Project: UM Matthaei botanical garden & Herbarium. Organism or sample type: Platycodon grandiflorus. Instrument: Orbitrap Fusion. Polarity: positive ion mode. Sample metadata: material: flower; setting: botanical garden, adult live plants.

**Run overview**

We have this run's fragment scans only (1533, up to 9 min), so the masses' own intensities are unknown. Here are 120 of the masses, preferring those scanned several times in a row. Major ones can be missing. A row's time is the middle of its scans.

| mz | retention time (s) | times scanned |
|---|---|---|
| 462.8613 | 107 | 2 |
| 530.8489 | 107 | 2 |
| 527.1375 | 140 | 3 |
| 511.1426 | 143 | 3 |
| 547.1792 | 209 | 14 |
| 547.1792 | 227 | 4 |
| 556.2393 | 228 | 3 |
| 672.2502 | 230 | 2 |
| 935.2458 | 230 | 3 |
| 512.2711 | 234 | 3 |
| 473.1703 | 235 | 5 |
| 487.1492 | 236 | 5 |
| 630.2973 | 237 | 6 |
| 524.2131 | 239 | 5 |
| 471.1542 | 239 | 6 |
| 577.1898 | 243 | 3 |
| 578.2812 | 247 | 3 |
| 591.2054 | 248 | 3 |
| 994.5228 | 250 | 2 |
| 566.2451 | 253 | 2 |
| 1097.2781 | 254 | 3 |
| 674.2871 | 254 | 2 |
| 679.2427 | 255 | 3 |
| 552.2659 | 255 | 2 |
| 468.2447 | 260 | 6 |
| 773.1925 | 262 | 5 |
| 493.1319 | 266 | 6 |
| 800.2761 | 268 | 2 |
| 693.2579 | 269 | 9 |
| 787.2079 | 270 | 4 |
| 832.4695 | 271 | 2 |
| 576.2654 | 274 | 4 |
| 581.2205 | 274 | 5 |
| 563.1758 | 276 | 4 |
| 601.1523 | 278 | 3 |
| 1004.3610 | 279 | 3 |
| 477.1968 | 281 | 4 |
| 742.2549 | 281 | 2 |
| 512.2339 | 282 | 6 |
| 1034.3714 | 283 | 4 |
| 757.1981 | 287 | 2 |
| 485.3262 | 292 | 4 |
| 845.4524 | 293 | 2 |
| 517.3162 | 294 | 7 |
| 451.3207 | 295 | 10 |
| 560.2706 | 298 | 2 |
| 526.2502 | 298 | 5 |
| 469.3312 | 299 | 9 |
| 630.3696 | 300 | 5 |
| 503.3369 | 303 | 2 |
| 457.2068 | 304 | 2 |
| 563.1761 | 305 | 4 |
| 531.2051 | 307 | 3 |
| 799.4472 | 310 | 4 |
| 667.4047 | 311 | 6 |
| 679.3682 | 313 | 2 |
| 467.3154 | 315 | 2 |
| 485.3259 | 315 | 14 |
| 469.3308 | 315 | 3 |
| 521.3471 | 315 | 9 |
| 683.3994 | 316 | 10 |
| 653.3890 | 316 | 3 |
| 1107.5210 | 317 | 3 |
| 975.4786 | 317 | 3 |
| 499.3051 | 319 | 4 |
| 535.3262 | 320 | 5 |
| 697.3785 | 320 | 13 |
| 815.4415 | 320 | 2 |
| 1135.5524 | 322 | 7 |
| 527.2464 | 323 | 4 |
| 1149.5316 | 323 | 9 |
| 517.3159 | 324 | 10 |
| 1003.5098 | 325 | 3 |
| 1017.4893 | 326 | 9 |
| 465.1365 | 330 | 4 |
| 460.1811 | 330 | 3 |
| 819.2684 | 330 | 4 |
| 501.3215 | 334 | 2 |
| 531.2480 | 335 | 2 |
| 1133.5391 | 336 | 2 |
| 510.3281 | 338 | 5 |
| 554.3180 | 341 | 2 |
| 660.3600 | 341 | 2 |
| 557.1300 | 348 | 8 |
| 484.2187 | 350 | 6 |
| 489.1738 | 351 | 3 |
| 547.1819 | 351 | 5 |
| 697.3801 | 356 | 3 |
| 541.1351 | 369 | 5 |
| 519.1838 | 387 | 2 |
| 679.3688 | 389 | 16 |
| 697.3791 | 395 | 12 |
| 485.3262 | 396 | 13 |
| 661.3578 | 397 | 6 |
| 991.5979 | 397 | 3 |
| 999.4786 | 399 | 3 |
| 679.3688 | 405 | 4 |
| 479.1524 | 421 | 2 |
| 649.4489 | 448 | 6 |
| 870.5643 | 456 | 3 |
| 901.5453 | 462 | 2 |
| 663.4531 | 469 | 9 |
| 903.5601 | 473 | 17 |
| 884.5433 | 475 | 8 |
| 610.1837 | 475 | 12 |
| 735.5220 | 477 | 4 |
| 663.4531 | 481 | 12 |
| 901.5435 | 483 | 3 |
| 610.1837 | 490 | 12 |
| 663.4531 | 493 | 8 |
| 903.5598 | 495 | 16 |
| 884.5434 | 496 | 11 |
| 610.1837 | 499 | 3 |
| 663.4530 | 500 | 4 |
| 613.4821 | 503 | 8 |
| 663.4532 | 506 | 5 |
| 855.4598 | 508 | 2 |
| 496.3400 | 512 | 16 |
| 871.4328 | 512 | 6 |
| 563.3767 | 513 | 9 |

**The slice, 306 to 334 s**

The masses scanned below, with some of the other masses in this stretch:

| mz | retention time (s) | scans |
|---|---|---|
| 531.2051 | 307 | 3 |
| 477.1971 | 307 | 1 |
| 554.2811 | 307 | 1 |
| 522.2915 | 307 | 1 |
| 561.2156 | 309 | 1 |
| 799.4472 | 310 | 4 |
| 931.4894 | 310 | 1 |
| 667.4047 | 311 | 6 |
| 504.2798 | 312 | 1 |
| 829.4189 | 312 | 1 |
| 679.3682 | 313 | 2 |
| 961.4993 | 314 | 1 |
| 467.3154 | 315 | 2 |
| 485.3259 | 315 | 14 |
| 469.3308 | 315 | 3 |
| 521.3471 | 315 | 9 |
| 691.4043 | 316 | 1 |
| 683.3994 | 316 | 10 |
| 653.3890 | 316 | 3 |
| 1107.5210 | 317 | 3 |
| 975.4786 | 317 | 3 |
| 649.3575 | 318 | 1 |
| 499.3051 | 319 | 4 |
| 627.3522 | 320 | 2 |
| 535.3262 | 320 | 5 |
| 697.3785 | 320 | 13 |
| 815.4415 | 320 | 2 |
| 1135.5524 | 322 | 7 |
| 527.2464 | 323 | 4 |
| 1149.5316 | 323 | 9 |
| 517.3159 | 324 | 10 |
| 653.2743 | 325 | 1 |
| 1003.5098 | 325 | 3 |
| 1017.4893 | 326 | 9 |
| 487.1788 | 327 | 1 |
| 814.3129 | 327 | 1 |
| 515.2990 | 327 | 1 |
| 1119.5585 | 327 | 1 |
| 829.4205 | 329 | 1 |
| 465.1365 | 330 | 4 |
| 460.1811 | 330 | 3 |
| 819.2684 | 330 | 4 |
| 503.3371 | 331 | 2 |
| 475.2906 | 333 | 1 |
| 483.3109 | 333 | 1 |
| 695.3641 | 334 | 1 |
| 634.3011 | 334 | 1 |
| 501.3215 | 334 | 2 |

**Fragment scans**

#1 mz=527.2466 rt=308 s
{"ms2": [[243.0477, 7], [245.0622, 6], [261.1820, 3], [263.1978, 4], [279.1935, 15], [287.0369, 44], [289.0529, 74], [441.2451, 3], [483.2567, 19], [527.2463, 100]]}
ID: Ion C24H40NaO11+, likely [M+Na]+ of C24H40O11; structure open. Estimated probability 0.89.
Assigned peaks: 243.0477 = C8H12NaO7+; 245.0622 = C8H14NaO7+; 263.1978 = C15H28NaO2+; 279.1935 = C15H28NaO3+; 287.0369 = C9H12NaO9+; 289.0529 = C9H14NaO9+; 441.2451 = C21H38NaO8+ loss of C3H2O3; 483.2567 = C23H40NaO9+ loss of CO2; 527.2463 = C24H40NaO11+ (precursor)

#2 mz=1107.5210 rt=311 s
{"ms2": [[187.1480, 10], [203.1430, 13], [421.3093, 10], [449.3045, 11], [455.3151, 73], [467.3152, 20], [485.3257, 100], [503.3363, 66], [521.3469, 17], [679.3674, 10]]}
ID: Ion C52H83O25+, likely [M+H]+ of C52H82O25; structure open. Estimated probability 0.93. Class: Prenol lipids.
Assigned peaks: 187.1480 = C14H19+; 203.1430 = C14H19O+; 421.3093 = C29H41O2+; 449.3045 = C30H41O3+; 455.3151 = C29H43O4+; 467.3152 = C30H43O4+; 485.3257 = C30H45O5+; 503.3363 = C30H47O6+; 679.3674 = C36H55O12+

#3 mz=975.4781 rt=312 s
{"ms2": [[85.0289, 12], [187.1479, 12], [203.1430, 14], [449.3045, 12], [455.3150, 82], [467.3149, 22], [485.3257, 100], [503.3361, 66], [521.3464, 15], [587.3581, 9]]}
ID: Ion C47H75O21+, likely [M+H]+ of C47H74O21; structure open. Estimated probability 0.95.
Assigned peaks: 85.0289 = C4H5O2+; 187.1479 = C14H19+; 203.1430 = C14H19O+; 449.3045 = C30H41O3+; 455.3150 = C29H43O4+; 467.3149 = C30H43O4+; 485.3257 = C30H45O5+; 503.3361 = C30H47O6+; 587.3581 = C34H51O8+

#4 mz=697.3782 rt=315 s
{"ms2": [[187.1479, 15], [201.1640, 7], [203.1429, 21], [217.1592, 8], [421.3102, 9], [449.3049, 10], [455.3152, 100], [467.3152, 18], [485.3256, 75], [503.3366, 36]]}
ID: Ion C36H57O13+, likely [M+H]+ of C36H56O13; structure open. Estimated probability 0.99. Class: Steroids and steroid derivatives.
Assigned peaks: 187.1479 = C14H19+; 201.1640 = C15H21+; 203.1429 = C14H19O+; 217.1592 = C15H21O+; 421.3102 = C29H41O2+; 455.3152 = C29H43O4+; 467.3152 = C30H43O4+; 485.3256 = C30H45O5+; 503.3366 = C30H47O6+ loss of C6H10O7

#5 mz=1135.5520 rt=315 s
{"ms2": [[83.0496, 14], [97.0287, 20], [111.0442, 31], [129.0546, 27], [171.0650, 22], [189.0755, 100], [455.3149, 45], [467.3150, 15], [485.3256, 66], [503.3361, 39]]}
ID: [M+H]+ of C54H86O25; a weak lead is CC(=O)OC1C(O)C(OC2C(OC(=O)C34CCC(C)(C)CC3C3=CCC5C6(C)CC(O)C(OC7OC(CO)C(O)C(O)C7O)C(CO)(CO)C6CCC5(C)C3(C)CC4O)OCC(O)C2O)OC(C)C1OC1OCC(O)C(O)C1O or something close to it. Estimated probability 0.52. Class: Prenol lipids.
Assigned peaks: 83.0496 = C5H7O+; 97.0287 = C5H5O2+; 111.0442 = C6H7O2+; 129.0546 = C6H9O3+; 171.0650 = C8H11O4+; 189.0755 = C8H13O5+; 455.3149 = C29H43O4+; 467.3150 = C30H43O4+; 485.3256 = C30H45O5+; 503.3361 = C30H47O6+

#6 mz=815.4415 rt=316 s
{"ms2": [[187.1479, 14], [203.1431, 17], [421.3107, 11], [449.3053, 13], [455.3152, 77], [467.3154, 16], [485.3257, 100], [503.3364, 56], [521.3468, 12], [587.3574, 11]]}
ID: Ion C41H67O16+, likely [M+H]+ of C41H66O16; structure open. Estimated probability 0.99.
Assigned peaks: 187.1479 = C14H19+; 203.1431 = C14H19O+; 421.3107 = C29H41O2+; 455.3152 = C29H43O4+; 467.3154 = C30H43O4+; 485.3257 = C30H45O5+; 503.3364 = C30H47O6+; 521.3468 = C30H49O7+; 587.3574 = C34H51O8+

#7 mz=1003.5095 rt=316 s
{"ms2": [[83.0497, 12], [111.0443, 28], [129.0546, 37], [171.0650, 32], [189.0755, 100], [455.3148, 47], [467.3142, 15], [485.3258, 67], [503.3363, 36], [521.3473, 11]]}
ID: Ion C49H79O21+, likely [M+H]+ of C49H78O21; structure open. Estimated probability 0.96. Class: Prenol lipids.
Assigned peaks: 83.0497 = C5H7O+; 111.0443 = C6H7O2+; 129.0546 = C6H9O3+; 171.0650 = C8H11O4+; 189.0755 = C8H13O5+; 455.3148 = C29H43O4+; 467.3142 = C30H43O4+; 485.3258 = C30H45O5+; 503.3363 = C30H47O6+

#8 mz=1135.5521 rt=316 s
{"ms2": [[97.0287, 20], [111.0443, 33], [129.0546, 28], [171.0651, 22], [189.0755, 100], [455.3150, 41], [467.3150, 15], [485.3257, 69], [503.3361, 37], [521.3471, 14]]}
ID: [M+H]+ of C54H86O25; a weak lead is CC(=O)OC1C(O)C(OC2C(OC(=O)C34CCC(C)(C)CC3C3=CCC5C6(C)CC(O)C(OC7OC(CO)C(O)C(O)C7O)C(CO)(CO)C6CCC5(C)C3(C)CC4O)OCC(O)C2O)OC(C)C1OC1OCC(O)C(O)C1O or something close to it. Estimated probability 0.52. Class: Prenol lipids.
Assigned peaks: 97.0287 = C5H5O2+; 111.0443 = C6H7O2+; 129.0546 = C6H9O3+; 171.0651 = C8H11O4+; 189.0755 = C8H13O5+; 455.3150 = C29H43O4+; 467.3150 = C30H43O4+; 485.3257 = C30H45O5+; 503.3361 = C30H47O6+

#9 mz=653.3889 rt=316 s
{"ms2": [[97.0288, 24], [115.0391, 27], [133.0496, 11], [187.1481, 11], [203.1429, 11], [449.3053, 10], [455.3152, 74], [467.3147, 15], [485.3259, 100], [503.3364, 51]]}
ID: Ion C35H57O11+, likely [M+H]+ of C35H56O11; structure open. Estimated probability 0.99.
Assigned peaks: 97.0288 = C5H5O2+; 115.0391 = C5H7O3+; 133.0496 = C5H9O4+; 187.1481 = C14H19+; 203.1429 = C14H19O+; 455.3152 = C29H43O4+ loss of C6H14O7; 485.3259 = C30H45O5+ loss of C5H12O6; 503.3364 = C30H47O6+ loss of C5H10O5

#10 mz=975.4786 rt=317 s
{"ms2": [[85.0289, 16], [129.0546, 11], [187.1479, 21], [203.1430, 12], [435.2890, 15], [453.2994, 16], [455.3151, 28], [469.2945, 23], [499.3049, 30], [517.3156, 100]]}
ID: Ion C47H75O21+, likely [M+H]+ of C47H74O21; structure open. This scan alone may not settle the call. Estimated probability 0.87.
Assigned peaks: 85.0289 = C4H5O2+; 129.0546 = C6H9O3+; 187.1479 = C14H19+; 203.1430 = C14H19O+; 435.2890 = C29H39O3+; 453.2994 = C29H41O4+; 455.3151 = C29H43O4+; 469.2945 = C29H41O5+; 499.3049 = C30H43O6+; 517.3156 = C30H45O7+

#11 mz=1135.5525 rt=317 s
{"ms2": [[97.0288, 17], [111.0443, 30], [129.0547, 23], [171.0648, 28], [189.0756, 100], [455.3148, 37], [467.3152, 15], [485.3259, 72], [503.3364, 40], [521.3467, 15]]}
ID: [M+H]+ of C54H86O25; a weak lead is CC(=O)OC1C(O)C(OC2C(OC(=O)C34CCC(C)(C)CC3C3=CCC5C6(C)CC(O)C(OC7OC(CO)C(O)C(O)C7O)C(CO)(CO)C6CCC5(C)C3(C)CC4O)OCC(O)C2O)OC(C)C1OC1OCC(O)C(O)C1O or something close to it. Estimated probability 0.52. Class: Prenol lipids.
Assigned peaks: 97.0288 = C5H5O2+; 111.0443 = C6H7O2+; 129.0547 = C6H9O3+; 171.0648 = C8H11O4+; 189.0756 = C8H13O5+; 455.3148 = C29H43O4+; 467.3152 = C30H43O4+; 485.3259 = C30H45O5+; 503.3364 = C30H47O6+

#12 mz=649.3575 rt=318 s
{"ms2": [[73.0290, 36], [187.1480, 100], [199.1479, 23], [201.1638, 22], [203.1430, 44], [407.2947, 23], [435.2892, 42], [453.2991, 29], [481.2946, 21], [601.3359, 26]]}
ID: Ion C35H53O11+, likely [M+H]+ of C35H52O11; structure open. Estimated probability 0.94.
Assigned peaks: 73.0290 = C3H5O2+; 187.1480 = C14H19+; 199.1479 = C15H19+; 201.1638 = C15H21+; 203.1430 = C14H19O+; 407.2947 = C28H39O2+; 435.2892 = C29H39O3+; 453.2991 = C29H41O4+ loss of C6H12O7; 481.2946 = C30H41O5+ loss of C5H12O6; 601.3359 = C34H49O9+ loss of CH4O2

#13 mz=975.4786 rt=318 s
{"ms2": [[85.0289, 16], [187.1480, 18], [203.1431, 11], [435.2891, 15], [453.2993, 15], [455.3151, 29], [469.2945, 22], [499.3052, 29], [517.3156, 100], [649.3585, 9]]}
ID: Ion C47H75O21+, likely [M+H]+ of C47H74O21; structure open. This scan alone may not settle the call. Estimated probability 0.86.
Assigned peaks: 85.0289 = C4H5O2+; 187.1480 = C14H19+; 203.1431 = C14H19O+; 435.2891 = C29H39O3+; 453.2993 = C29H41O4+; 455.3151 = C29H43O4+; 469.2945 = C29H41O5+; 499.3052 = C30H43O6+; 517.3156 = C30H45O7+; 649.3585 = C35H53O11+

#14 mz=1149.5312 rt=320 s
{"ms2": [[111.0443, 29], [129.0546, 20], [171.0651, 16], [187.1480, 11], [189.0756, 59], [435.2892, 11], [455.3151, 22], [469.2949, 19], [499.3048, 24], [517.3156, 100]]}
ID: Ion C54H85O26+, likely [M+H]+ of C54H84O26; structure open. Estimated probability 0.95. Class: Prenol lipids.
Assigned peaks: 111.0443 = C6H7O2+; 129.0546 = C6H9O3+; 171.0651 = C8H11O4+; 187.1480 = C14H19+; 189.0756 = C8H13O5+; 435.2892 = C29H39O3+; 455.3151 = C29H43O4+; 469.2949 = C29H41O5+; 499.3048 = C30H43O6+; 517.3156 = C30H45O7+

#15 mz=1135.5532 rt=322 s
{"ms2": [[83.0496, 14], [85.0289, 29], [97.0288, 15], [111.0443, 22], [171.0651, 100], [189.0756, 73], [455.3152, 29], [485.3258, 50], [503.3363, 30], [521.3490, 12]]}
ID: [M+H]+ of C54H86O25; a weak lead is CC(=O)OC1C(O)C(OC2C(OC(=O)C34CCC(C)(C)CC3C3=CCC5C6(C)CC(O)C(OC7OC(CO)C(O)C(O)C7O)C(CO)(CO)C6CCC5(C)C3(C)CC4O)OCC(O)C2O)OC(C)C1OC1OCC(O)C(O)C1O or something close to it. Estimated probability 0.52. Class: Prenol lipids.
Assigned peaks: 83.0496 = C5H7O+; 85.0289 = C4H5O2+; 97.0288 = C5H5O2+; 111.0443 = C6H7O2+; 171.0651 = C8H11O4+; 189.0756 = C8H13O5+; 455.3152 = C29H43O4+; 485.3258 = C30H45O5+; 503.3363 = C30H47O6+

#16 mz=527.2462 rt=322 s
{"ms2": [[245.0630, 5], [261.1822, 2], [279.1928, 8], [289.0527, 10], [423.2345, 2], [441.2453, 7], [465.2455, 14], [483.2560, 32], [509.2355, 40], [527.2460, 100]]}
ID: Ion C24H40NaO11+, likely [M+Na]+ of C24H40O11; structure open. Estimated probability 0.74.
Assigned peaks: 245.0630 = C8H14NaO7+; 261.1822 = C15H26NaO2+; 279.1928 = C15H28NaO3+; 289.0527 = C9H14NaO9+; 423.2345 = C21H36NaO7+ loss of C3H4O4; 441.2453 = C21H38NaO8+ loss of C3H2O3; 465.2455 = C23H38NaO8+ loss of CH2O3; 483.2560 = C23H40NaO9+ loss of CO2; 509.2355 = C24H38NaO10+ loss of H2O; 527.2460 = C24H40NaO11+ (precursor)

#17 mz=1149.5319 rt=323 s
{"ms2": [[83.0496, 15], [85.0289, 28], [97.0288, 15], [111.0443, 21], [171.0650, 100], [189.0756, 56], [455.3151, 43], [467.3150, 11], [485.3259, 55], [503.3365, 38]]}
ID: Ion C54H85O26+, likely [M+H]+ of C54H84O26; structure open. Estimated probability 0.98. Class: Prenol lipids.
Assigned peaks: 83.0496 = C5H7O+; 85.0289 = C4H5O2+; 97.0288 = C5H5O2+; 111.0443 = C6H7O2+; 171.0650 = C8H11O4+; 189.0756 = C8H13O5+; 455.3151 = C29H43O4+; 467.3150 = C30H43O4+; 485.3259 = C30H45O5+; 503.3365 = C30H47O6+

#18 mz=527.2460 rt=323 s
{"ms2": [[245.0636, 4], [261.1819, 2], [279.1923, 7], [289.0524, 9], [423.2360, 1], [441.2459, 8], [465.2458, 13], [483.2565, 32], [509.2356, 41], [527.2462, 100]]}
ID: Ion C24H40NaO11+, likely [M+Na]+ of C24H40O11; structure open. Estimated probability 0.74.
Assigned peaks: 245.0636 = C8H14NaO7+; 261.1819 = C15H26NaO2+; 279.1923 = C15H28NaO3+; 289.0524 = C9H14NaO9+; 441.2459 = C21H38NaO8+ loss of C3H2O3; 465.2458 = C23H38NaO8+ loss of CH2O3; 483.2565 = C23H40NaO9+ loss of CO2; 509.2356 = C24H38NaO10+ loss of H2O; 527.2462 = C24H40NaO11+ (precursor)

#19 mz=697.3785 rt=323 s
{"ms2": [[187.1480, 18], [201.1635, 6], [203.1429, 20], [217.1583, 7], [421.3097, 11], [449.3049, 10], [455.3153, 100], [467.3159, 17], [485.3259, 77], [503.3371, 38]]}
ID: Ion C36H57O13+, likely [M+H]+ of C36H56O13; structure open. Estimated probability 0.99. Class: Steroids and steroid derivatives.
Assigned peaks: 187.1480 = C14H19+; 201.1635 = C15H21+; 203.1429 = C14H19O+; 217.1583 = C15H21O+; 421.3097 = C29H41O2+; 455.3153 = C29H43O4+; 467.3159 = C30H43O4+; 485.3259 = C30H45O5+; 503.3371 = C30H47O6+ loss of C6H10O7

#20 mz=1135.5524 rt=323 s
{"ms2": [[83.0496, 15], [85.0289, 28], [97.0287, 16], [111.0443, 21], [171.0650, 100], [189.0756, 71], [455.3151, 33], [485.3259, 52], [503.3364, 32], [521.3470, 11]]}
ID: [M+H]+ of C54H86O25; a weak lead is CC(=O)OC1C(O)C(OC2C(OC(=O)C34CCC(C)(C)CC3C3=CCC5C6(C)CC(O)C(OC7OC(CO)C(O)C(O)C7O)C(CO)(CO)C6CCC5(C)C3(C)CC4O)OCC(O)C2O)OC(C)C1OC1OCC(O)C(O)C1O or something close to it. Estimated probability 0.52. Class: Prenol lipids.
Assigned peaks: 83.0496 = C5H7O+; 85.0289 = C4H5O2+; 97.0287 = C5H5O2+; 111.0443 = C6H7O2+; 171.0650 = C8H11O4+; 189.0756 = C8H13O5+; 455.3151 = C29H43O4+; 485.3259 = C30H45O5+; 503.3364 = C30H47O6+

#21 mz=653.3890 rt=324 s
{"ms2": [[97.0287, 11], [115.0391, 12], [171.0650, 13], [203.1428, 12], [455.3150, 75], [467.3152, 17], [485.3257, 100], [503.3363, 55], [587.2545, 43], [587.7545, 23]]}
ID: Ion C35H57O11+, likely [M+H]+ of C35H56O11; structure open. Estimated probability 0.99.
Assigned peaks: 97.0287 = C5H5O2+; 115.0391 = C5H7O3+; 171.0650 = C8H11O4+; 203.1428 = C14H19O+; 455.3150 = C29H43O4+ loss of C6H14O7; 485.3257 = C30H45O5+ loss of C5H12O6; 503.3363 = C30H47O6+ loss of C5H10O5

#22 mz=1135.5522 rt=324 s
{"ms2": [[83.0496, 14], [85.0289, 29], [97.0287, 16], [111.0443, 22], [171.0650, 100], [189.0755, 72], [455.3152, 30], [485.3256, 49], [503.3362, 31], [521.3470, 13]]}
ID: [M+H]+ of C54H86O25; a weak lead is CC(=O)OC1C(O)C(OC2C(OC(=O)C34CCC(C)(C)CC3C3=CCC5C6(C)CC(O)C(OC7OC(CO)C(O)C(O)C7O)C(CO)(CO)C6CCC5(C)C3(C)CC4O)OCC(O)C2O)OC(C)C1OC1OCC(O)C(O)C1O or something close to it. Estimated probability 0.52. Class: Prenol lipids.
Assigned peaks: 83.0496 = C5H7O+; 85.0289 = C4H5O2+; 97.0287 = C5H5O2+; 111.0443 = C6H7O2+; 171.0650 = C8H11O4+; 189.0755 = C8H13O5+; 455.3152 = C29H43O4+; 485.3256 = C30H45O5+; 503.3362 = C30H47O6+

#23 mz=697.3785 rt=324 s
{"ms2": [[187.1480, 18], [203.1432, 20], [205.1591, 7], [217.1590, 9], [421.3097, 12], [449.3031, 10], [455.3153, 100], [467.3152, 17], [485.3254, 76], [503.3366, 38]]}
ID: Ion C36H57O13+, likely [M+H]+ of C36H56O13; structure open. Estimated probability 0.99. Class: Steroids and steroid derivatives.
Assigned peaks: 187.1480 = C14H19+; 203.1432 = C14H19O+; 205.1591 = C14H21O+; 217.1590 = C15H21O+; 421.3097 = C29H41O2+; 455.3153 = C29H43O4+; 467.3152 = C30H43O4+; 485.3254 = C30H45O5+; 503.3366 = C30H47O6+ loss of C6H10O7

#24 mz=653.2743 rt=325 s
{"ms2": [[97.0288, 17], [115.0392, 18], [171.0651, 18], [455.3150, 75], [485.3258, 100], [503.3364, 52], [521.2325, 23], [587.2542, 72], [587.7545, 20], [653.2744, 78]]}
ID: Mass differences fit C5H8O4 to 521.2325. Small ions: 115.0392 C5H7O3+, 97.0288 C5H5O2+.

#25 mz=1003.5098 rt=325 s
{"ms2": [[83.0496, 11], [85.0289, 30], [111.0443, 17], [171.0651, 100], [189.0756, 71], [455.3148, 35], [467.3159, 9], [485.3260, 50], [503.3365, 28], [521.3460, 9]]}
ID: The ion is C49H79O21+. Estimated probability 0.98. Class: Prenol lipids.
Assigned peaks: 83.0496 = C5H7O+; 85.0289 = C4H5O2+; 111.0443 = C6H7O2+; 171.0651 = C8H11O4+; 189.0756 = C8H13O5+; 455.3148 = C29H43O4+; 467.3159 = C30H43O4+; 485.3260 = C30H45O5+; 503.3365 = C30H47O6+

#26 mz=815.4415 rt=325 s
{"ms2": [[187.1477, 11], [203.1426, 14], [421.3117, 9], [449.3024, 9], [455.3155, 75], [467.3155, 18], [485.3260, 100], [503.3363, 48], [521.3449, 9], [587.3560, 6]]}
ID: Ion C41H67O16+, likely [M+H]+ of C41H66O16; structure open. Estimated probability 0.99.
Assigned peaks: 187.1477 = C14H19+; 203.1426 = C14H19O+; 421.3117 = C29H41O2+; 455.3155 = C29H43O4+; 467.3155 = C30H43O4+; 485.3260 = C30H45O5+; 503.3363 = C30H47O6+; 521.3449 = C30H49O7+; 587.3560 = C34H51O8+

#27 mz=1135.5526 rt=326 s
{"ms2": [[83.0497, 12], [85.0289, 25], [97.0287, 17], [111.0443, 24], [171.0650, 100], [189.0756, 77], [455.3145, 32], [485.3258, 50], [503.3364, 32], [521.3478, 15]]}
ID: [M+H]+ of C54H86O25; a weak lead is CC(=O)OC1C(O)C(OC2C(OC(=O)C34CCC(C)(C)CC3C3=CCC5C6(C)CC(O)C(OC7OC(CO)C(O)C(O)C7O)C(CO)(CO)C6CCC5(C)C3(C)CC4O)OCC(O)C2O)OC(C)C1OC1OCC(O)C(O)C1O or something close to it. Estimated probability 0.52. Class: Prenol lipids.
Assigned peaks: 83.0497 = C5H7O+; 85.0289 = C4H5O2+; 97.0287 = C5H5O2+; 111.0443 = C6H7O2+; 171.0650 = C8H11O4+; 189.0756 = C8H13O5+; 455.3145 = C29H43O4+; 485.3258 = C30H45O5+; 503.3364 = C30H47O6+

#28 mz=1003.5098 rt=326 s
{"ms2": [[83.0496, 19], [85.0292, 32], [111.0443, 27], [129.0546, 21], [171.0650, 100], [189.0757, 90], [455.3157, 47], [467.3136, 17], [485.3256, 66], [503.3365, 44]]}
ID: Ion C49H79O21+, likely [M+H]+ of C49H78O21; structure open. Estimated probability 0.95. Class: Prenol lipids.
Assigned peaks: 83.0496 = C5H7O+; 85.0292 = C4H5O2+; 111.0443 = C6H7O2+; 129.0546 = C6H9O3+; 171.0650 = C8H11O4+; 189.0757 = C8H13O5+; 455.3157 = C29H43O4+; 467.3136 = C30H43O4+; 485.3256 = C30H45O5+; 503.3365 = C30H47O6+

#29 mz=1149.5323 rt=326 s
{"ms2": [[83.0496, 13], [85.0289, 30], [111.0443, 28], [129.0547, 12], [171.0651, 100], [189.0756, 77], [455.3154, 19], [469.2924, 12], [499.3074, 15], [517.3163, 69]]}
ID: Ion C54H85O26+, likely [M+H]+ of C54H84O26; structure open. Estimated probability 0.96. Class: Prenol lipids.
Assigned peaks: 83.0496 = C5H7O+; 85.0289 = C4H5O2+; 111.0443 = C6H7O2+; 129.0547 = C6H9O3+; 171.0651 = C8H11O4+; 189.0756 = C8H13O5+; 455.3154 = C29H43O4+; 499.3074 = C30H43O6+; 517.3163 = C30H45O7+

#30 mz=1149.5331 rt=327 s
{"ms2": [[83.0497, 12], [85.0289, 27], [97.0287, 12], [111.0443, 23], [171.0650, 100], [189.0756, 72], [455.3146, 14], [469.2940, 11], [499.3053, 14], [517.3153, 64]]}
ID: Ion C54H85O26+, likely [M+H]+ of C54H84O26; structure open. Estimated probability 0.96. Class: Prenol lipids.
Assigned peaks: 83.0497 = C5H7O+; 85.0289 = C4H5O2+; 97.0287 = C5H5O2+; 111.0443 = C6H7O2+; 171.0650 = C8H11O4+; 189.0756 = C8H13O5+; 455.3146 = C29H43O4+; 469.2940 = C29H41O5+; 499.3053 = C30H43O6+; 517.3153 = C30H45O7+

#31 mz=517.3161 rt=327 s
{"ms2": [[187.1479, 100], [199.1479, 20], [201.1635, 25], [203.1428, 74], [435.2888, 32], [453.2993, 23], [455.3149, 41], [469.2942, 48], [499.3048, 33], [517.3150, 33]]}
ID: The ion is C30H45O7+. Estimated probability 1.00.
Assigned peaks: 187.1479 = C14H19+; 199.1479 = C15H19+; 201.1635 = C15H21+; 203.1428 = C14H19O+; 435.2888 = C29H39O3+; 453.2993 = C29H41O4+ loss of CH2O2 + H2O; 455.3149 = C29H43O4+ loss of CH2O3; 469.2942 = C29H41O5+ loss of CH4O2; 499.3048 = C30H43O6+ loss of H2O; 517.3150 = C30H45O7+ (precursor)

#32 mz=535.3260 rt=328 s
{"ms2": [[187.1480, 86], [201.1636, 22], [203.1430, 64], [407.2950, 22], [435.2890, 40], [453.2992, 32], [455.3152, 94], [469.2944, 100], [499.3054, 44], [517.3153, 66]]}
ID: The ion is C30H47O8+. Estimated probability 1.00.
Assigned peaks: 187.1480 = C14H19+; 201.1636 = C15H21+; 203.1430 = C14H19O+; 407.2950 = C28H39O2+; 435.2890 = C29H39O3+; 453.2992 = C29H41O4+; 455.3152 = C29H43O4+ loss of CH4O4; 469.2944 = C29H41O5+; 499.3054 = C30H43O6+ loss of 2 H2O; 517.3153 = C30H45O7+ loss of H2O

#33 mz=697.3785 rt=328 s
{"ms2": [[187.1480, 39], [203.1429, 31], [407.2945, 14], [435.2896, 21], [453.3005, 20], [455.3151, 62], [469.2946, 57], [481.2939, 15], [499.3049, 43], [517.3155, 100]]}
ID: Ion C36H57O13+, likely [M+H]+ of C36H56O13; structure open. Estimated probability 0.99.
Assigned peaks: 187.1480 = C14H19+; 203.1429 = C14H19O+; 407.2945 = C28H39O2+; 453.3005 = C29H41O4+; 455.3151 = C29H43O4+; 469.2946 = C29H41O5+; 499.3049 = C30H43O6+ loss of C6H14O7; 517.3155 = C30H45O7+ loss of C6H12O6

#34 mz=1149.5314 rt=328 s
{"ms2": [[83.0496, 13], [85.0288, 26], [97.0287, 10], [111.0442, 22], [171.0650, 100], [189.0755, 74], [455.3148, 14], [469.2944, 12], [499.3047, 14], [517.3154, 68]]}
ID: Ion C54H85O26+, likely [M+H]+ of C54H84O26; structure open. Estimated probability 0.96. Class: Prenol lipids.
Assigned peaks: 83.0496 = C5H7O+; 85.0288 = C4H5O2+; 97.0287 = C5H5O2+; 111.0442 = C6H7O2+; 171.0650 = C8H11O4+; 189.0755 = C8H13O5+; 455.3148 = C29H43O4+; 469.2944 = C29H41O5+; 499.3047 = C30H43O6+; 517.3154 = C30H45O7+

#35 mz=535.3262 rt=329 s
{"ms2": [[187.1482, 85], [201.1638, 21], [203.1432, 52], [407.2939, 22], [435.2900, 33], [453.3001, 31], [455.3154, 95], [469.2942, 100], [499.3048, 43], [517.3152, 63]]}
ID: The ion is C30H47O8+. Estimated probability 1.00.
Assigned peaks: 187.1482 = C14H19+; 201.1638 = C15H21+; 203.1432 = C14H19O+; 407.2939 = C28H39O2+; 435.2900 = C29H39O3+; 453.3001 = C29H41O4+; 455.3154 = C29H43O4+ loss of CH4O4; 469.2942 = C29H41O5+; 499.3048 = C30H43O6+ loss of 2 H2O; 517.3152 = C30H45O7+ loss of H2O

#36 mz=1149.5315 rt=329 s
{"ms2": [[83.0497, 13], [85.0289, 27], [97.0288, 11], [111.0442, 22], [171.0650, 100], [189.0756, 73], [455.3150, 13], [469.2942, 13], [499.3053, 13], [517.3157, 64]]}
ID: Ion C54H85O26+, likely [M+H]+ of C54H84O26; structure open. Estimated probability 0.96. Class: Prenol lipids.
Assigned peaks: 83.0497 = C5H7O+; 85.0289 = C4H5O2+; 97.0288 = C5H5O2+; 111.0442 = C6H7O2+; 171.0650 = C8H11O4+; 189.0756 = C8H13O5+; 455.3150 = C29H43O4+; 469.2942 = C29H41O5+; 499.3053 = C30H43O6+; 517.3157 = C30H45O7+

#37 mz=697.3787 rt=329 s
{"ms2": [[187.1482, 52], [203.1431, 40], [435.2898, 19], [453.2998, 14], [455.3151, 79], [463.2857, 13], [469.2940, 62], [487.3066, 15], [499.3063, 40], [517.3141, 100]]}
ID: Ion C36H57O13+, likely [M+H]+ of C36H56O13; structure open. Estimated probability 0.97.
Assigned peaks: 187.1482 = C14H19+; 203.1431 = C14H19O+; 453.2998 = C29H41O4+; 455.3151 = C29H43O4+; 469.2940 = C29H41O5+; 487.3066 = C29H43O6+; 499.3063 = C30H43O6+ loss of C6H14O7; 517.3141 = C30H45O7+ loss of C6H12O6

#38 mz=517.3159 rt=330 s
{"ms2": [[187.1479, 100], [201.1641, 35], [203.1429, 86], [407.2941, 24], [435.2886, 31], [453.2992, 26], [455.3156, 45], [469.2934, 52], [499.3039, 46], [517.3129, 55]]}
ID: Ion C30H45O7+, likely [M+H]+ of C30H44O7; structure open. Estimated probability 0.75.
Assigned peaks: 187.1479 = C14H19+; 201.1641 = C15H21+; 203.1429 = C14H19O+; 407.2941 = C28H39O2+ loss of C2H6O5; 435.2886 = C29H39O3+; 453.2992 = C29H41O4+ loss of CH2O2 + H2O; 455.3156 = C29H43O4+ loss of CH2O3; 469.2934 = C29H41O5+ loss of CH4O2; 499.3039 = C30H43O6+ loss of H2O; 517.3129 = C30H45O7+ (precursor)

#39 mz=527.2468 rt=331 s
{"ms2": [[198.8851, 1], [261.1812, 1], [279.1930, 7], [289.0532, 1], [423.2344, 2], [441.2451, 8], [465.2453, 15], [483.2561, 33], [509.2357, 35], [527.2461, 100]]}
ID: Ion C24H40NaO11+, likely [M+Na]+ of C24H40O11; structure open. Estimated probability 0.74.
Assigned peaks: 279.1930 = C15H28NaO3+; 423.2344 = C21H36NaO7+ loss of C3H4O4; 441.2451 = C21H38NaO8+ loss of C3H2O3; 465.2453 = C23H38NaO8+ loss of CH2O3; 483.2561 = C23H40NaO9+ loss of CO2; 509.2357 = C24H38NaO10+ loss of H2O; 527.2461 = C24H40NaO11+ (precursor)

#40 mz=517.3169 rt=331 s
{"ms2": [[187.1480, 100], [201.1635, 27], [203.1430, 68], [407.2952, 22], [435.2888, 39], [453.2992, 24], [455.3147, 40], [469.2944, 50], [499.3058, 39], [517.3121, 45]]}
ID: Ion C30H45O7+, likely [M+H]+ of C30H44O7; structure open. Estimated probability 0.76.
Assigned peaks: 187.1480 = C14H19+; 201.1635 = C15H21+; 203.1430 = C14H19O+; 407.2952 = C28H39O2+ loss of C2H6O5; 435.2888 = C29H39O3+; 453.2992 = C29H41O4+ loss of CH2O2 + H2O; 455.3147 = C29H43O4+ loss of CH2O3; 469.2944 = C29H41O5+ loss of CH4O2; 499.3058 = C30H43O6+ loss of H2O; 517.3121 = C30H45O7+ (precursor)

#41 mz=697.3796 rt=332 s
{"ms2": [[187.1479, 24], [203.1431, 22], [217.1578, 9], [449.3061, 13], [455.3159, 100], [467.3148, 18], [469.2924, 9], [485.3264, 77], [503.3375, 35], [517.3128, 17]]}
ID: Ion C36H57O13+, likely [M+H]+ of C36H56O13; structure open. Estimated probability 0.97. Class: Steroids and steroid derivatives.
Assigned peaks: 187.1479 = C14H19+; 203.1431 = C14H19O+; 217.1578 = C15H21O+; 455.3159 = C29H43O4+; 467.3148 = C30H43O4+; 485.3264 = C30H45O5+; 503.3375 = C30H47O6+ loss of C6H10O7

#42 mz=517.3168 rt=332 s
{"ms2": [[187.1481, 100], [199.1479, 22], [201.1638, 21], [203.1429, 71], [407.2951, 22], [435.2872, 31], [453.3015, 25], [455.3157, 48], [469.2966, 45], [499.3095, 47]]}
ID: Ion C30H45O7+, likely [M+H]+ of C30H44O7; structure open. Estimated probability 0.75.
Assigned peaks: 187.1481 = C14H19+; 199.1479 = C15H19+; 201.1638 = C15H21+; 203.1429 = C14H19O+; 407.2951 = C28H39O2+ loss of C2H6O5; 435.2872 = C29H39O3+; 453.3015 = C29H41O4+ loss of CH2O2 + H2O; 455.3157 = C29H43O4+ loss of CH2O3; 469.2966 = C29H41O5+ loss of CH4O2

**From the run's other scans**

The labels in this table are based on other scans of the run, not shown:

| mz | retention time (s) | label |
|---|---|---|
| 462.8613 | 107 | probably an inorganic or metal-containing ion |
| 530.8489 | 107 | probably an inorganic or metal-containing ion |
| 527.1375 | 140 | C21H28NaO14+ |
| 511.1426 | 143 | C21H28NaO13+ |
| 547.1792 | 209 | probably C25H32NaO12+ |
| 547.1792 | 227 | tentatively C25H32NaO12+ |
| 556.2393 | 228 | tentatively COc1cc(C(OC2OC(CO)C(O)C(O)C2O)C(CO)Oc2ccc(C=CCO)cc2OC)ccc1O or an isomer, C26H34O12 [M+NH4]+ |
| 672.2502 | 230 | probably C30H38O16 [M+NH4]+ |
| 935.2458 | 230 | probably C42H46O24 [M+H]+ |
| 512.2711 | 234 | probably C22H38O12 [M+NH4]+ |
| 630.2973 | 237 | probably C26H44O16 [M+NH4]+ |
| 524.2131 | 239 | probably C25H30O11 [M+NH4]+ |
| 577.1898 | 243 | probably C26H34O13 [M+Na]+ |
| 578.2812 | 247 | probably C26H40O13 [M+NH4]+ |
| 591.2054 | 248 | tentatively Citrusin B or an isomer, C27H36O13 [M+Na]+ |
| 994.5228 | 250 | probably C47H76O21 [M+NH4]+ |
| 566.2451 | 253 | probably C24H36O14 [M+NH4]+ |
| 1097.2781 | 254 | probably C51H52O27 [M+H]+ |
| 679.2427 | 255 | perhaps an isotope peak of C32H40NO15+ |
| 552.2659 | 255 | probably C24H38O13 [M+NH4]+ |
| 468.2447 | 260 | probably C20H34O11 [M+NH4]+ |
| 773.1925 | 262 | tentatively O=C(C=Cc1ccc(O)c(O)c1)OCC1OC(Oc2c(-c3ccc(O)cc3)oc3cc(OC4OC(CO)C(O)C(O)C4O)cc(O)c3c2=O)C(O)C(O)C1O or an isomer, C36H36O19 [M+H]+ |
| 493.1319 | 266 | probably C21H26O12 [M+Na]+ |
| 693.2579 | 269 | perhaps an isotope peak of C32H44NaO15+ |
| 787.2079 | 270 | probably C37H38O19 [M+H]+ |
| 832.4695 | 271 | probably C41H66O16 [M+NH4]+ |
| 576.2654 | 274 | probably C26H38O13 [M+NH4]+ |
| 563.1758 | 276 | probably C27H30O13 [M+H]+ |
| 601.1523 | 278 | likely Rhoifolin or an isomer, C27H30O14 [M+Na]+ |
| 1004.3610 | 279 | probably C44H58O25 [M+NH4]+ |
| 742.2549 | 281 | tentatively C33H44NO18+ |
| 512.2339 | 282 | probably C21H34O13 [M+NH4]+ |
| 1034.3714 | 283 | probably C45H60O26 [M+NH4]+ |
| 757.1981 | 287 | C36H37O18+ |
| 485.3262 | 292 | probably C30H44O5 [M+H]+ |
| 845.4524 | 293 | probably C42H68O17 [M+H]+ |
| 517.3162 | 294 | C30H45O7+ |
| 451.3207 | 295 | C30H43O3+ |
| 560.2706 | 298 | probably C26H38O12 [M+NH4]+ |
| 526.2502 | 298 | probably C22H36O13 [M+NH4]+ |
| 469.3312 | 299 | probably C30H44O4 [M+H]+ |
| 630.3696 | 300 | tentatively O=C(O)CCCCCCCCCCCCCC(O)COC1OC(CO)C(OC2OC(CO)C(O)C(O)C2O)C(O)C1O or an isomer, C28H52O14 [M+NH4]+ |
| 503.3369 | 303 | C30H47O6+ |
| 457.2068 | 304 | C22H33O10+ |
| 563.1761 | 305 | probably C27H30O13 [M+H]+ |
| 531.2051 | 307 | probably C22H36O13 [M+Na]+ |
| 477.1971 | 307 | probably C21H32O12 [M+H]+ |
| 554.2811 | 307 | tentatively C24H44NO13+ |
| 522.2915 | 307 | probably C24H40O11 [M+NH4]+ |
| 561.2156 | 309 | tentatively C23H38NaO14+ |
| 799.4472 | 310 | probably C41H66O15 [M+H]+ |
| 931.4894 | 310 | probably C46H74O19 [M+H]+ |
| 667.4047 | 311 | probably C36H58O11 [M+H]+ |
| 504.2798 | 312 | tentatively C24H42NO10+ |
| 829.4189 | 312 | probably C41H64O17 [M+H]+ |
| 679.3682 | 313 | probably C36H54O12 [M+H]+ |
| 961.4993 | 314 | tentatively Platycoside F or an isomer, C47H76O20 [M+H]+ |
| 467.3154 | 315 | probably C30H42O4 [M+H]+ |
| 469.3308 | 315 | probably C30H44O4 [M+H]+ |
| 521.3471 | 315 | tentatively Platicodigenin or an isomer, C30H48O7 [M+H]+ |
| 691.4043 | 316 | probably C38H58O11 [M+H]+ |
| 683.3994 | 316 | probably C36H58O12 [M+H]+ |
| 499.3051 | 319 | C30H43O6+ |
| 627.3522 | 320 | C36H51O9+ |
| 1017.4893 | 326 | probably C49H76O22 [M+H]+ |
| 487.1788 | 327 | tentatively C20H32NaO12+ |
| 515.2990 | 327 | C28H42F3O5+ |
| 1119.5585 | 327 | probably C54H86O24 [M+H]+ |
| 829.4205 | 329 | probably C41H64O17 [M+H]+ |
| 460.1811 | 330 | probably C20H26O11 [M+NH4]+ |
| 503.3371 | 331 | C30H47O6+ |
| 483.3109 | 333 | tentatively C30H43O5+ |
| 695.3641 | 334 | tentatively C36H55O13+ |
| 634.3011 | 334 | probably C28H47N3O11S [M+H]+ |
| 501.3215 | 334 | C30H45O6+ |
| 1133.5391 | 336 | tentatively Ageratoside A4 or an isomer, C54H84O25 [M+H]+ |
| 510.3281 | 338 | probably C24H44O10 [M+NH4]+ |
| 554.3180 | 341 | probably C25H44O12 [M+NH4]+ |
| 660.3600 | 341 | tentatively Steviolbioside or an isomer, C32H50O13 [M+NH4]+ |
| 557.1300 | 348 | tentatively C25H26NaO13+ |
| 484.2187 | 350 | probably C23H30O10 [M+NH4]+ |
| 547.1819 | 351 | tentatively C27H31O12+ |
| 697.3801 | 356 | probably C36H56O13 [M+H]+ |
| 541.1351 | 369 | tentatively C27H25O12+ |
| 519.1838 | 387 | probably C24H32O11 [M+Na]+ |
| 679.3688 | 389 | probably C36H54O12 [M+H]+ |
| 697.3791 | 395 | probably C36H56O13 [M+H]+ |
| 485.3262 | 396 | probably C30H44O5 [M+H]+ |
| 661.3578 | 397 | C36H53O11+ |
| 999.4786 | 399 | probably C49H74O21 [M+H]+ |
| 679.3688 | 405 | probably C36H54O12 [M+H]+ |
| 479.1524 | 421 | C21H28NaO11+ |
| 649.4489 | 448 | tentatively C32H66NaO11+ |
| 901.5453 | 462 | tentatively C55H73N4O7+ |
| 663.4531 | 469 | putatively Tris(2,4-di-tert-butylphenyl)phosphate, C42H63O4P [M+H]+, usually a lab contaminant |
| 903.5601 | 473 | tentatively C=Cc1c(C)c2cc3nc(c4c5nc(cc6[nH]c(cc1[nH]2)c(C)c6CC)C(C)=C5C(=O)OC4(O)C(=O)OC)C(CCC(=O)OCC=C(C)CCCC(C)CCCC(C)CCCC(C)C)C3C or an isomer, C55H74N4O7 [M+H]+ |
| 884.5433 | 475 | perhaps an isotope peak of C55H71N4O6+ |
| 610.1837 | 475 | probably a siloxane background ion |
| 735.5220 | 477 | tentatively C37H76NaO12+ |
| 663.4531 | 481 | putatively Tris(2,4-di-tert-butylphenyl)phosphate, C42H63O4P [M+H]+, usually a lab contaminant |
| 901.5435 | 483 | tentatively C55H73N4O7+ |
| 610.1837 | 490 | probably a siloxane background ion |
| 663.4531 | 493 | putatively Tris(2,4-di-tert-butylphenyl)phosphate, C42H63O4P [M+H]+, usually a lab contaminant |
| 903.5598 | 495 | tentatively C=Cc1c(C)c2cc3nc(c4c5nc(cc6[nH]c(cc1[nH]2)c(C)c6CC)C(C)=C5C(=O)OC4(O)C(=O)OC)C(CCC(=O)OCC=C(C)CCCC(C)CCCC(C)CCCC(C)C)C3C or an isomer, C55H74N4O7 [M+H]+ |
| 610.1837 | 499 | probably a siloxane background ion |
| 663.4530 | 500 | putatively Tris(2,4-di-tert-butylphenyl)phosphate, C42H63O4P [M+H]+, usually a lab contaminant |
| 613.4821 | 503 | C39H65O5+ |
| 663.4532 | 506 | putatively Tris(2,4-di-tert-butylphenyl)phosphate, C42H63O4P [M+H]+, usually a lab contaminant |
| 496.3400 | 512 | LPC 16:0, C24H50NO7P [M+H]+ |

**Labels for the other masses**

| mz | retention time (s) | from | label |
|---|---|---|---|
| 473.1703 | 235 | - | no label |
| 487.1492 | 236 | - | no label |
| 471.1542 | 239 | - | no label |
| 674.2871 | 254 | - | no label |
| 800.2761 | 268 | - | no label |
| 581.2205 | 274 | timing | probably [M+Na]+ of the molecule that gives 576.2654 (C26H38O13) |
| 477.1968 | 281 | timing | probably [M+H-H2O]+ of the molecule that gives 512.2339 (C21H34O13) |
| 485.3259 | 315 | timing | probably [M+H-2H2O]+ of the molecule that gives 521.3471 (tentatively Platicodigenin or an isomer) |
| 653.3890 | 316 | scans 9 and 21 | probably C35H56O11 [M+H]+ |
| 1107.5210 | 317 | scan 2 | probably C52H82O25 [M+H]+ |
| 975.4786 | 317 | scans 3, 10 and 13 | probably C47H74O21 [M+H]+ |
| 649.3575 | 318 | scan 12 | probably C35H52O11 [M+H]+ |
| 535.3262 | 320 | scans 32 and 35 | C30H47O8+ |
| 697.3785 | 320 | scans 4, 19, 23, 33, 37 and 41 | probably C36H56O13 [M+H]+ |
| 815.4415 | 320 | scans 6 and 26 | probably C41H66O16 [M+H]+ |
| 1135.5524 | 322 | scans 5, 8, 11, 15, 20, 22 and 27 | tentatively CC(=O)OC1C(O)C(OC2C(OC(=O)C34CCC(C)(C)CC3C3=CCC5C6(C)CC(O)C(OC7OC(CO)C(O)C(O)C7O)C(CO)(CO)C6CCC5(C)C3(C)CC4O)OCC(O)C2O)OC(C)C1OC1OCC(O)C(O)C1O or an isomer, C54H86O25 [M+H]+ |
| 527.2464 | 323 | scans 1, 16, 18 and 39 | probably C24H40O11 [M+Na]+ |
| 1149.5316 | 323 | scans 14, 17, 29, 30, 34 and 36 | probably C54H84O26 [M+H]+ |
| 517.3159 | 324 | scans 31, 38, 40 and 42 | probably C30H44O7 [M+H]+ |
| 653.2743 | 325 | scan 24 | no label |
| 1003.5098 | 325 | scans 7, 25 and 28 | probably C49H78O21 [M+H]+ |
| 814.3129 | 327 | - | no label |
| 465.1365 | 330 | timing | probably [M+Na]+ of the molecule that gives 460.1811 (C20H26O11) |
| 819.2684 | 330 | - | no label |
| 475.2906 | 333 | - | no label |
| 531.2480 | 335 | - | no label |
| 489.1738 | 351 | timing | probably [M+Na]+ of the molecule that gives 484.2187 (C23H30O10) |
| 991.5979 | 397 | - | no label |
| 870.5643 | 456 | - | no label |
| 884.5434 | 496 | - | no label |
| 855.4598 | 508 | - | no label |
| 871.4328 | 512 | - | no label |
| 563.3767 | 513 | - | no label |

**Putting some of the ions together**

- At 274 s, 2 masses probably come from one molecule, C26H38O13: 576.2654 [M+NH4]+ and 581.2205 [M+Na]+.
- At 282 s, 2 masses probably come from one molecule, C21H34O13: 512.2339 [M+NH4]+ and 477.1968 [M+H-H2O]+.
- At 315 s, 2 masses probably come from one molecule, tentatively Platicodigenin or an isomer (C30H48O7): 521.3471 [M+H]+ and 485.3259 [M+H-2H2O]+.
- At 330 s, 2 masses probably come from one molecule, C20H26O11: 460.1811 [M+NH4]+ and 465.1365 [M+Na]+.
- At 350 s, 2 masses probably come from one molecule, C23H30O10: 484.2187 [M+NH4]+ and 489.1738 [M+Na]+.